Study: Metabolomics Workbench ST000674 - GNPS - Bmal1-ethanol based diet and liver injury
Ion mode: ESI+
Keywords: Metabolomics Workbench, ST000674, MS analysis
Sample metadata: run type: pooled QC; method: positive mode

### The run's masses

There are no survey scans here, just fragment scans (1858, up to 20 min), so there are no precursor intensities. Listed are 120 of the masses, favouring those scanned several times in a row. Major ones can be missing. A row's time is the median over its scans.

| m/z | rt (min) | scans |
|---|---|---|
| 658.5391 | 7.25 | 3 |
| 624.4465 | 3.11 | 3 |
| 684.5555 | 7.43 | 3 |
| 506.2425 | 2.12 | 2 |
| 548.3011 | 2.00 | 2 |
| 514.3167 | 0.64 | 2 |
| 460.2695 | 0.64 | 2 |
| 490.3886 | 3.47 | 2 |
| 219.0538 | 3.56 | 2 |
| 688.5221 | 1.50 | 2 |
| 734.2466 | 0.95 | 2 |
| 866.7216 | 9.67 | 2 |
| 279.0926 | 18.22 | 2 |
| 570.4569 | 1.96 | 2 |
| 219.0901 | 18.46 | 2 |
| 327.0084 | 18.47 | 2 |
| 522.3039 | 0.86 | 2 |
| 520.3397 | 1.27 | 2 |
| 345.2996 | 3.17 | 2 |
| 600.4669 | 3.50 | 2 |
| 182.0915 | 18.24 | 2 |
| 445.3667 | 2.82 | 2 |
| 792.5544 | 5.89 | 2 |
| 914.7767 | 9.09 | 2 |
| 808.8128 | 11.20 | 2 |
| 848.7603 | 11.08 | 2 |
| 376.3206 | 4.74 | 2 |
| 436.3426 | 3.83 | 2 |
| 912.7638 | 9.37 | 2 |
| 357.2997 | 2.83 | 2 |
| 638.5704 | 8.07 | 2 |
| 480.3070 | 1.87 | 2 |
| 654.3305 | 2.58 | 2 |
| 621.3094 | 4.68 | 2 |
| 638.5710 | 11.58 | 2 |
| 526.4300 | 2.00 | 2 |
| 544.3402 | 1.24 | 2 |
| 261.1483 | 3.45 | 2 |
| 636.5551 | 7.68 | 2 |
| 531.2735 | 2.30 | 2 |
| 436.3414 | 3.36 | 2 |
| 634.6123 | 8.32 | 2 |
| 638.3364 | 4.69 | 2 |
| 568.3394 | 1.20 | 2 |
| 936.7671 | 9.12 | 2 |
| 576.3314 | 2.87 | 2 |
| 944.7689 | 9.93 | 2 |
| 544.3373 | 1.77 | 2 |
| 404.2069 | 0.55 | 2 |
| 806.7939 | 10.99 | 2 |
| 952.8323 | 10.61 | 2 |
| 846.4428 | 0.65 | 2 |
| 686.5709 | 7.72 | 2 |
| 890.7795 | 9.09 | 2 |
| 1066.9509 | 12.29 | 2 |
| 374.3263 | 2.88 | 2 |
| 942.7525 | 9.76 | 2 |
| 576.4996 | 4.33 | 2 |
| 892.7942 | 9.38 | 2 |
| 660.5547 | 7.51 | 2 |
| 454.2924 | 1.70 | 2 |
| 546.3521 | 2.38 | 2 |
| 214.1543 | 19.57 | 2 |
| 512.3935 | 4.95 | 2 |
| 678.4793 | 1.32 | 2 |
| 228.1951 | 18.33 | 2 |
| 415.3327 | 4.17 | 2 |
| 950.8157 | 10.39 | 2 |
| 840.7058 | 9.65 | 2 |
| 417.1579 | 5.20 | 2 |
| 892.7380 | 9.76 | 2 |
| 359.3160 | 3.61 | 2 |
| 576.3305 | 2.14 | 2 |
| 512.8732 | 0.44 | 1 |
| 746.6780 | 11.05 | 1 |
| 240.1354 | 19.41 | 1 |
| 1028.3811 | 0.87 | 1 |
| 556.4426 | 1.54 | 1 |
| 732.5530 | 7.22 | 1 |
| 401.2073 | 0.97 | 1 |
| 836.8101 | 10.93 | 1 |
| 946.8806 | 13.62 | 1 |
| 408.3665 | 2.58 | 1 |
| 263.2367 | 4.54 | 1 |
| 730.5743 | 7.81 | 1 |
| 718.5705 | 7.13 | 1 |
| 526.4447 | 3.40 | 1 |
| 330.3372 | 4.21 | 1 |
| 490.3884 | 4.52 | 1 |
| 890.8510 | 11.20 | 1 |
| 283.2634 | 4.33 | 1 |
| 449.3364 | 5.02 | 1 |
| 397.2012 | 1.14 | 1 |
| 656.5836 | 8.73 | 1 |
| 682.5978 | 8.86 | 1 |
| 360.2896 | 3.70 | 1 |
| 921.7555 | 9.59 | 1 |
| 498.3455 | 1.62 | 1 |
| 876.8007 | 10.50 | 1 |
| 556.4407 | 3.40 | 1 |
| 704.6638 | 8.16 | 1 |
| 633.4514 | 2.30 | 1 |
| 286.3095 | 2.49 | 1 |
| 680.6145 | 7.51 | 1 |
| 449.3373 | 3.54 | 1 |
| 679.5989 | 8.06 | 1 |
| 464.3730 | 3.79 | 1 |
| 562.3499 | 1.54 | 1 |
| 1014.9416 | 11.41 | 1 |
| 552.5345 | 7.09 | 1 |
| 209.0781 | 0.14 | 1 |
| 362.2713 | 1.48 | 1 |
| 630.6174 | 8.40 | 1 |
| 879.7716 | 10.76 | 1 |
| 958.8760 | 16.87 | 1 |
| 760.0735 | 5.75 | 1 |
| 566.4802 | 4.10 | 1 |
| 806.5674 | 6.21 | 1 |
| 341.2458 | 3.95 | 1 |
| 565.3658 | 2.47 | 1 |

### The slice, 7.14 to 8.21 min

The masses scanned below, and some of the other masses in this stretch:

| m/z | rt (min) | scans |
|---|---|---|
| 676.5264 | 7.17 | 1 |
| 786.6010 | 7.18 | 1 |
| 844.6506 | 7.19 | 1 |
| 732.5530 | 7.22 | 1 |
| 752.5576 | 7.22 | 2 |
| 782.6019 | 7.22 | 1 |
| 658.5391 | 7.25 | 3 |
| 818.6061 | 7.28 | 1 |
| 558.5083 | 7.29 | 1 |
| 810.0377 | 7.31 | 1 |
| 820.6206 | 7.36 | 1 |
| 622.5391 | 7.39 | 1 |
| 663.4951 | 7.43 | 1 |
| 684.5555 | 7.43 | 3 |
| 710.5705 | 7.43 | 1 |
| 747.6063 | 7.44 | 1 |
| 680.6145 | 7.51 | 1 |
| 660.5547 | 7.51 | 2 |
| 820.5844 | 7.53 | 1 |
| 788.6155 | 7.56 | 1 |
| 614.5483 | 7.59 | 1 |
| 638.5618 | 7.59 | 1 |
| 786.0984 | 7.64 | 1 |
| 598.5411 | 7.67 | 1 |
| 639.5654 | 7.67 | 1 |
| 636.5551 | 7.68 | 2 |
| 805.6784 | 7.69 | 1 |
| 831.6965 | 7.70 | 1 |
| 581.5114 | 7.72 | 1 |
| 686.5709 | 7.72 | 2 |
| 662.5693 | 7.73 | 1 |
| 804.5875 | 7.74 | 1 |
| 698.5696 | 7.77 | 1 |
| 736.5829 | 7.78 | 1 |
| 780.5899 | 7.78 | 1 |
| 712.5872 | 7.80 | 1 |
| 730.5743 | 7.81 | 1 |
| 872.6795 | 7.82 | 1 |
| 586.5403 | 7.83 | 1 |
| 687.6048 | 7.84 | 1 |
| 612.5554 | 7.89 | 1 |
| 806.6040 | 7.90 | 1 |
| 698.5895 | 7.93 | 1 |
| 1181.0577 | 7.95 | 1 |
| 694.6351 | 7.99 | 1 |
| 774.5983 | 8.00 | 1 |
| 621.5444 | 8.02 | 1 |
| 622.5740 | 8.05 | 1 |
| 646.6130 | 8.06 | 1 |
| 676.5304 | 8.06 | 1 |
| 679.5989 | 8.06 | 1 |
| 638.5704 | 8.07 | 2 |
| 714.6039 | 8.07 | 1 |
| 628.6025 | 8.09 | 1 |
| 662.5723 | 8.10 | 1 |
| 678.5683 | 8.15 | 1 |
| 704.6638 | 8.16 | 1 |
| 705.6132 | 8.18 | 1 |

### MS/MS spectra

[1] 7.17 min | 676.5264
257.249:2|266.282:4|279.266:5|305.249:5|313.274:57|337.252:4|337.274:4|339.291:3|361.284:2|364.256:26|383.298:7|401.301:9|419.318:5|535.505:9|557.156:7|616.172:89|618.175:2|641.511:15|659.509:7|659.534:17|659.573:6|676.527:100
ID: The ion is C37H75NO7P+.

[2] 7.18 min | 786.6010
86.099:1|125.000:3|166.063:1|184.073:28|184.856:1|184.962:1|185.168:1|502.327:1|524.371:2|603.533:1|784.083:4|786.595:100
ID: phosphatidylcholine; PC 36:2; C44H84NO8P; [M+H]+. Sum composition; the individual chains are not resolved.
Annotated peaks:
  786.595: precursor
  524.371: C26H55NO7P+
  184.073: C5H15NO4P+
  125.000: C2H6O4P+

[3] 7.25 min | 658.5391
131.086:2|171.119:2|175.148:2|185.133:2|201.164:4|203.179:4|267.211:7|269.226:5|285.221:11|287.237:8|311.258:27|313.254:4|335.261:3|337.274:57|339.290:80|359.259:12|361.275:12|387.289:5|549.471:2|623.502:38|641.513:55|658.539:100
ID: [M+NH4]+ of DG 38:6, C41H68O5 (rule-based lipid annotation).
Annotated peaks:
  658.539: precursor
  641.513: C41H69O5+ (loss of NH3)
  623.502: C41H67O4+ (loss of H2O + NH3)
  387.289: C25H39O3+
  361.275: C23H37O3+
  359.259: C23H35O3+
  339.290: C21H39O3+
  337.274: C21H37O3+
  313.254: C22H33O+
  311.258: C19H35O3+
  287.237: C20H31O+
  285.221: C20H29O+
  269.226: C20H29+
  267.211: C20H27+
  201.164: C15H21+

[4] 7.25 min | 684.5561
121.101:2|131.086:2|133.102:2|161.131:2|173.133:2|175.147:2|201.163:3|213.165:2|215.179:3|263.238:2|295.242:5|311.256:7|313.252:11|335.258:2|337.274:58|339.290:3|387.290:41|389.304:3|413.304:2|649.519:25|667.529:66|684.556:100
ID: Fragments are those of a diacylglycerol. Mass fits DG 18:2_22:5, C43H70O5, as [M+NH4]+. Double-bond positions are not determined.
Annotated peaks:
  684.556: precursor
  667.529: C43H71O5+ (loss of NH3)
  649.519: C43H69O4+ (loss of H2O + NH3)
  389.304: C25H41O3+
  387.290: C25H39O3+
  339.290: C21H39O3+
  337.274: C21H37O3+
  313.252: C22H33O+
  295.242: C22H31+
  215.179: C16H23+

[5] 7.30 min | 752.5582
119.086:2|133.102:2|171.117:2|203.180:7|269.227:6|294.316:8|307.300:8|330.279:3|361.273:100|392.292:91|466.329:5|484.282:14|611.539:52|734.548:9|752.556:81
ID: Lipid PE O-38:5 (C43H78NO7P, [M+H]+); chains and positions are not fixed. (p = 0.99).
Annotated peaks:
  752.556: precursor
  734.548: C43H77NO6P+ (loss of H2O)
  611.539: C41H71O3+
  484.282: C25H43NO6P+
  466.329: C23H49NO6P+
  392.292: C20H43NO4P+
  361.273: C23H37O3+
  307.300: C21H39O+
  294.316: C20H40N+
  269.227: C20H29+
  203.180: C15H23+

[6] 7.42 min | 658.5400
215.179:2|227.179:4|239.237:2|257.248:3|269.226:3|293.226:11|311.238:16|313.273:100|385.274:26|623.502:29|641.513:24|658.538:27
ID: [M+NH4]+ of DG 16:0_22:6, C41H68O5 (rule-based lipid annotation). Double-bond positions are not determined.
Annotated peaks:
  658.538: precursor
  641.513: C41H69O5+ (loss of NH3)
  623.502: C41H67O4+ (loss of H2O + NH3)
  385.274: C25H37O3+
  313.273: C19H37O3+
  311.238: C22H31O+
  293.226: C22H29+

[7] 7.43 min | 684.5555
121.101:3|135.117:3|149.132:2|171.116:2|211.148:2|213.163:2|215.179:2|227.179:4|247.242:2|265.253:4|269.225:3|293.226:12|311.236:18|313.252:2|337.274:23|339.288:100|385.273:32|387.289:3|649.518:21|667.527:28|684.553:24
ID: Level 3: DG 18:1_22:6 | C43H70O5 | [M+NH4]+.
Annotated peaks:
  684.553: precursor
  649.518: C43H69O4+ (loss of H2O + NH3)
  385.273: C25H37O3+
  337.274: C21H37O3+
  311.236: C22H31O+
  293.226: C22H29+

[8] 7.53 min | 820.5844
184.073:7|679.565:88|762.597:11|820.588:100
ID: Best ion formula, uncertain: C47H83NO8P+.

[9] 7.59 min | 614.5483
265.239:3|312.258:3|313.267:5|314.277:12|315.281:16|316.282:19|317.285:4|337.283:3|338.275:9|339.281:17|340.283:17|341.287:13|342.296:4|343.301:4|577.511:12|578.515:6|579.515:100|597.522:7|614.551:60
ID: Tentatively the lipid Cer 38:2;O2 (C38H73NO3, [M+Na]+). This ion alone may not settle the call. (p = 0.53).
Annotated peaks:
  614.551: precursor
  597.522: C38H70NaO3+ (loss of NH3)
  340.283: C18H39NNaO3+

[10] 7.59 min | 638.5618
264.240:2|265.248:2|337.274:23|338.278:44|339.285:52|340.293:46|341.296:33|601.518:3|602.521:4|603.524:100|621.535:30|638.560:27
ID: Best ion formula, uncertain: C39H74NO5+. The selected precursor is its M+2 isotope peak.

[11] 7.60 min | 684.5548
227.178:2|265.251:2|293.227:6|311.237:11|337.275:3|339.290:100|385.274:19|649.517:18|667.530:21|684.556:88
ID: C43H74NO5+; most likely C43H70O5 as [M+NH4]+. No structure assigned. (p = 1.00). Class: Glycerolipids.
Annotated peaks:
  684.556: precursor
  667.530: C43H71O5+ (loss of NH3)
  385.274: C25H37O3+
  339.290: C21H39O3+
  311.237: C22H31O+
  293.227: C22H29+

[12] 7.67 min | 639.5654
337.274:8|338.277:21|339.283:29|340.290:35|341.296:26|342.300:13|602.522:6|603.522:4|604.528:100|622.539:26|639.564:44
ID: The ion is C38H75N2O5+. This ion alone may not settle the call.

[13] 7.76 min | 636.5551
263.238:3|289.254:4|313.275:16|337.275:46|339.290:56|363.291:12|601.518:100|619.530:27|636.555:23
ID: Level 3: DG 18:1_18:2 | C39H70O5 | [M+NH4]+.
Annotated peaks:
  636.555: precursor
  619.530: C39H71O5+ (loss of NH3)
  601.518: C39H69O4+ (loss of H2O + NH3)
  363.291: C23H39O3+
  339.290: C21H39O3+
  337.275: C21H37O3+
  313.275: C19H37O3+
  289.254: C20H33O+

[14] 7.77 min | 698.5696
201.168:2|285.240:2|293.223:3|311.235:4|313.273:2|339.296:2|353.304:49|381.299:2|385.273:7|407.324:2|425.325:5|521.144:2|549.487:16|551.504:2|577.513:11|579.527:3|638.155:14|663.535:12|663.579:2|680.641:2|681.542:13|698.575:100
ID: [M+NH4]+ of DG 19:1_22:6, C44H72O5 (rule-based lipid annotation).
Annotated peaks:
  698.575: precursor
  663.535: C44H71O4+ (loss of H2O + NH3)
  551.504: C35H67O4+
  549.487: C35H65O4+
  425.325: C25H45O5+
  385.273: C25H37O3+
  381.299: C23H41O4+
  353.304: C22H41O3+
  313.273: C19H37O3+

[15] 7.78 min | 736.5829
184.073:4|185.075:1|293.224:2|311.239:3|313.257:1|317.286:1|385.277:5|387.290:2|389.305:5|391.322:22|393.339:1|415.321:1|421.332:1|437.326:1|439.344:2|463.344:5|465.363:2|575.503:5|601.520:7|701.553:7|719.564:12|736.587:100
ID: The ion is C47H78NO5+. (p = 0.97). Class: Glycerolipids.
Annotated peaks:
  736.587: precursor
  719.564: C47H75O5+ (loss of NH3)
  701.553: C47H73O4+ (loss of H2O + NH3)
  601.520: C39H69O4+
  575.503: C37H67O4+
  463.344: C28H47O5+
  439.344: C26H47O5+
  437.326: C26H45O5+
  421.332: C26H45O4+
  391.322: C25H43O3+
  389.305: C25H41O3+
  387.290: C25H39O3+
  385.277: C28H35N+•

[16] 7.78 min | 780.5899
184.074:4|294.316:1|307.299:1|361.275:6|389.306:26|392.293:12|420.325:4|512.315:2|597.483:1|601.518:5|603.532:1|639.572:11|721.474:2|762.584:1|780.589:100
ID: The ion is C45H83NO7P+. (p = 1.00). Class: Glycerophospholipids.
Annotated peaks:
  780.589: precursor
  762.584: C45H81NO6P+ (loss of H2O)
  639.572: C43H75O3+
  601.518: C39H69O4+
  512.315: C27H47NO6P+
  420.325: C22H47NO4P+
  392.293: C20H43NO4P+
  389.306: C25H41O3+
  361.275: C23H37O3+
  307.299: C21H39O+
  184.074: C5H15NO4P+

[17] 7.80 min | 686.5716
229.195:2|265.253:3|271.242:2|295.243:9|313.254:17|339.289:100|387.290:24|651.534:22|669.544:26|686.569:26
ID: diacylglycerol; DG 18:1_22:5; C43H72O5; [M+NH4]+.
Annotated peaks:
  686.569: precursor
  669.544: C43H73O5+ (loss of NH3)
  651.534: C43H71O4+ (loss of H2O + NH3)
  387.290: C25H39O3+
  339.289: C21H39O3+
  313.254: C22H33O+
  295.243: C22H31+

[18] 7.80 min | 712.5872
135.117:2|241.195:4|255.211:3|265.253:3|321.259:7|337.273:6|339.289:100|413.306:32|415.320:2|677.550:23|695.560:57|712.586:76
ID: [M+NH4]+ of DG 18:1_24:6, C45H74O5 (rule-based lipid annotation).
Annotated peaks:
  712.586: precursor
  695.560: C45H75O5+ (loss of NH3)
  677.550: C45H73O4+ (loss of H2O + NH3)
  413.306: C27H41O3+
  339.289: C21H39O3+
  337.273: C21H37O3+
  321.259: C24H33+
  241.195: C18H25+

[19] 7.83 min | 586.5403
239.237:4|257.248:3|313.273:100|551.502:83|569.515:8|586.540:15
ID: The fragments point to diacylglycerol: DG 16:0_16:0, C35H68O5, [M+NH4]+.
Annotated peaks:
  586.540: precursor
  569.515: C35H69O5+ (loss of NH3)
  551.502: C35H67O4+ (loss of H2O + NH3)
  313.273: C19H37O3+

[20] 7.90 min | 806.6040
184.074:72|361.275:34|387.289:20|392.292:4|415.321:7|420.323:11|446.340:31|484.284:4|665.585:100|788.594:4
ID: The ion is C47H85NO7P+. (p = 0.98). Class: Glycerophospholipids.
Annotated peaks:
  788.594: C47H83NO6P+ (loss of H2O)
  446.340: C24H49NO4P+
  420.323: C22H47NO4P+
  415.321: C27H43O3+
  387.289: C25H39O3+
  361.275: C23H37O3+
  184.074: C5H15NO4P+

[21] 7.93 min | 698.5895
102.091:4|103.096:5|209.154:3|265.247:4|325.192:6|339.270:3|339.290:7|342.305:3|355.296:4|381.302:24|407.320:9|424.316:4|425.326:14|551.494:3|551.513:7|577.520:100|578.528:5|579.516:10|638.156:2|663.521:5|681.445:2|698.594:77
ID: Best ion formula, uncertain: C41H80NO7+.
Annotated peaks:
  698.594: precursor
  579.516: C40H67O2+
  577.520: C37H69O4+
  425.326: C25H45O5+
  381.302: C23H41O4+
  339.290: C21H39O3+

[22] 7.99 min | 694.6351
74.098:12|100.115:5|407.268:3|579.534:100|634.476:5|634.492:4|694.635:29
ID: Ranked ion formulas (unconfirmed): C43H84NO5+ 0.35.

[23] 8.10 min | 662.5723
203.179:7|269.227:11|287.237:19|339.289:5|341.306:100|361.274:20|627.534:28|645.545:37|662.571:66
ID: Level 3: DG 18:0_20:4 | C41H72O5 | [M+NH4]+. Chain lengths come from the fragments; sn-positions and double-bond positions are open.
Annotated peaks:
  662.571: precursor
  645.545: C41H73O5+ (loss of NH3)
  627.534: C41H71O4+ (loss of H2O + NH3)
  361.274: C23H37O3+
  341.306: C21H41O3+
  339.289: C21H39O3+
  287.237: C20H31O+
  269.227: C20H29+
  203.179: C15H23+

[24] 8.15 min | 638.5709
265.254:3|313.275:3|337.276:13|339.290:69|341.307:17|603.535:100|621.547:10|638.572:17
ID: DG 18:1_18:1, C39H72O5, [M+NH4]+; diacylglycerol by its class-specific fragments.
Annotated peaks:
  638.572: precursor
  621.547: C39H73O5+ (loss of NH3)
  603.535: C39H71O4+ (loss of H2O + NH3)
  341.307: C21H41O3+
  339.290: C21H39O3+
  337.276: C21H37O3+

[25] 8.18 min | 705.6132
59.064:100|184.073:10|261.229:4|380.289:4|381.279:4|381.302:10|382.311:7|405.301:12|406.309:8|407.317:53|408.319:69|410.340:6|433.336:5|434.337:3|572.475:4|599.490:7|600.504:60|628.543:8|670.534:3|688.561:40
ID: Best ion formula, uncertain: C43H81N2O5+. This ion alone may not settle the call.

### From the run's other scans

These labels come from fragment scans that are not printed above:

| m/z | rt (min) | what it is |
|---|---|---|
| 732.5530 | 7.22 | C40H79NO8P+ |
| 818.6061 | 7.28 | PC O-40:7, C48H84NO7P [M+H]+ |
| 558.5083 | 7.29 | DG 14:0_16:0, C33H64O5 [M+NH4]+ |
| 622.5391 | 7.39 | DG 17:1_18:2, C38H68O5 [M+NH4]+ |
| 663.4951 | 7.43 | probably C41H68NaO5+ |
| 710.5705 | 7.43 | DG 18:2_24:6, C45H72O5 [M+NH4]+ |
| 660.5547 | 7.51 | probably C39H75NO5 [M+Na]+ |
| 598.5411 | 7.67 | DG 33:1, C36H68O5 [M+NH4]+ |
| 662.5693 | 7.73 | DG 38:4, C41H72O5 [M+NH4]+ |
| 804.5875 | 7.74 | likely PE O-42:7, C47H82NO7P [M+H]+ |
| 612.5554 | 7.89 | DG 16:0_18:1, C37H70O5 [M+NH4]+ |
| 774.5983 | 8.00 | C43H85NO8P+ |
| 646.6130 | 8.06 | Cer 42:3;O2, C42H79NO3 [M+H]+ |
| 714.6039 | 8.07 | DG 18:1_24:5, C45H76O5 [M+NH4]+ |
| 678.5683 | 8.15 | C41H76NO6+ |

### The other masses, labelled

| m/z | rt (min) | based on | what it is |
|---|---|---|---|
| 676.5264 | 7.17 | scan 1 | probably C37H75NO7P+ |
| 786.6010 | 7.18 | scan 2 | PC 36:2, C44H84NO8P [M+H]+ |
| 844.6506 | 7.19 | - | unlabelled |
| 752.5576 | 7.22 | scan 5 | PE O-38:5, C43H78NO7P [M+H]+ |
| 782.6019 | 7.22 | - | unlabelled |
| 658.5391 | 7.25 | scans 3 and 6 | DG 38:6, C41H68O5 [M+NH4]+ |
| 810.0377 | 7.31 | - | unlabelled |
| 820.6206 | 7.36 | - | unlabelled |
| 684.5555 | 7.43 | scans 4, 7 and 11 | DG 18:2_22:5, C43H70O5 [M+NH4]+ |
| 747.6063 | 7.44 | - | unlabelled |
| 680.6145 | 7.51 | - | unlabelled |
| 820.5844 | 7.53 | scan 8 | tentatively C47H83NO8P+ |
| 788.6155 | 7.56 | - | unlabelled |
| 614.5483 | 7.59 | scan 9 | tentatively Cer 38:2;O2, C38H73NO3 [M+Na]+ |
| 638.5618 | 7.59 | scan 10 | perhaps an isotope peak of C39H74NO5+ |
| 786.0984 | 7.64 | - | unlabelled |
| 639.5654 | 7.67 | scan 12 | probably C38H75N2O5+ |
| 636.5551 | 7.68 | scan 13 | DG 18:1_18:2, C39H70O5 [M+NH4]+ |
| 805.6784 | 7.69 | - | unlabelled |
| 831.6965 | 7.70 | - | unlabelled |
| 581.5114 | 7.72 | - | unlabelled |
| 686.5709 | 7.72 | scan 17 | DG 18:1_22:5, C43H72O5 [M+NH4]+ |
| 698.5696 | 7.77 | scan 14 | DG 19:1_22:6, C44H72O5 [M+NH4]+ |
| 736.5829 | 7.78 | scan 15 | C47H78NO5+ |
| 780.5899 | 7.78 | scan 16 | C45H83NO7P+ |
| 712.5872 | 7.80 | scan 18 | DG 18:1_24:6, C45H74O5 [M+NH4]+ |
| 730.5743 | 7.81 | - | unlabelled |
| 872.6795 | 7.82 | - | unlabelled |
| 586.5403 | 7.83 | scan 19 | DG 16:0_16:0, C35H68O5 [M+NH4]+ |
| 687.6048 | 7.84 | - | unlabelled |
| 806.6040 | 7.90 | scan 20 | C47H85NO7P+ |
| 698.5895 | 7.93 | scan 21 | tentatively C41H80NO7+ |
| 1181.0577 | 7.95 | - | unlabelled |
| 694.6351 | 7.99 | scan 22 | unlabelled |
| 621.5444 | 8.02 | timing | probably [M+H]+ of the molecule that gives 638.5704 (DG 18:1_18:1) |
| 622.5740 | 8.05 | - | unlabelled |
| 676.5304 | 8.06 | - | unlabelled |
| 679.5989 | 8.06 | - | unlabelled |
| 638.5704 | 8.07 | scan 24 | DG 18:1_18:1, C39H72O5 [M+NH4]+ |
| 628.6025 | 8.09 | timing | probably [M+H-H2O]+ of the molecule that gives 646.6130 (Cer 42:3;O2) |
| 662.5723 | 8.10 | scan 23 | DG 18:0_20:4, C41H72O5 [M+NH4]+ |
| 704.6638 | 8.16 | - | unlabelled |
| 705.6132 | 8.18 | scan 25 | tentatively C43H81N2O5+ |

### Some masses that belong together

- At 8.06 min, 2 masses probably come from one molecule, Cer 42:3;O2 (C42H79NO3): 646.6130 [M+H]+ and 628.6025 [M+H-H2O]+.
- At 8.07 min, 2 masses probably come from one molecule, DG 18:1_18:1 (C39H72O5): 638.5704 [M+NH4]+ and 621.5444 [M+H]+.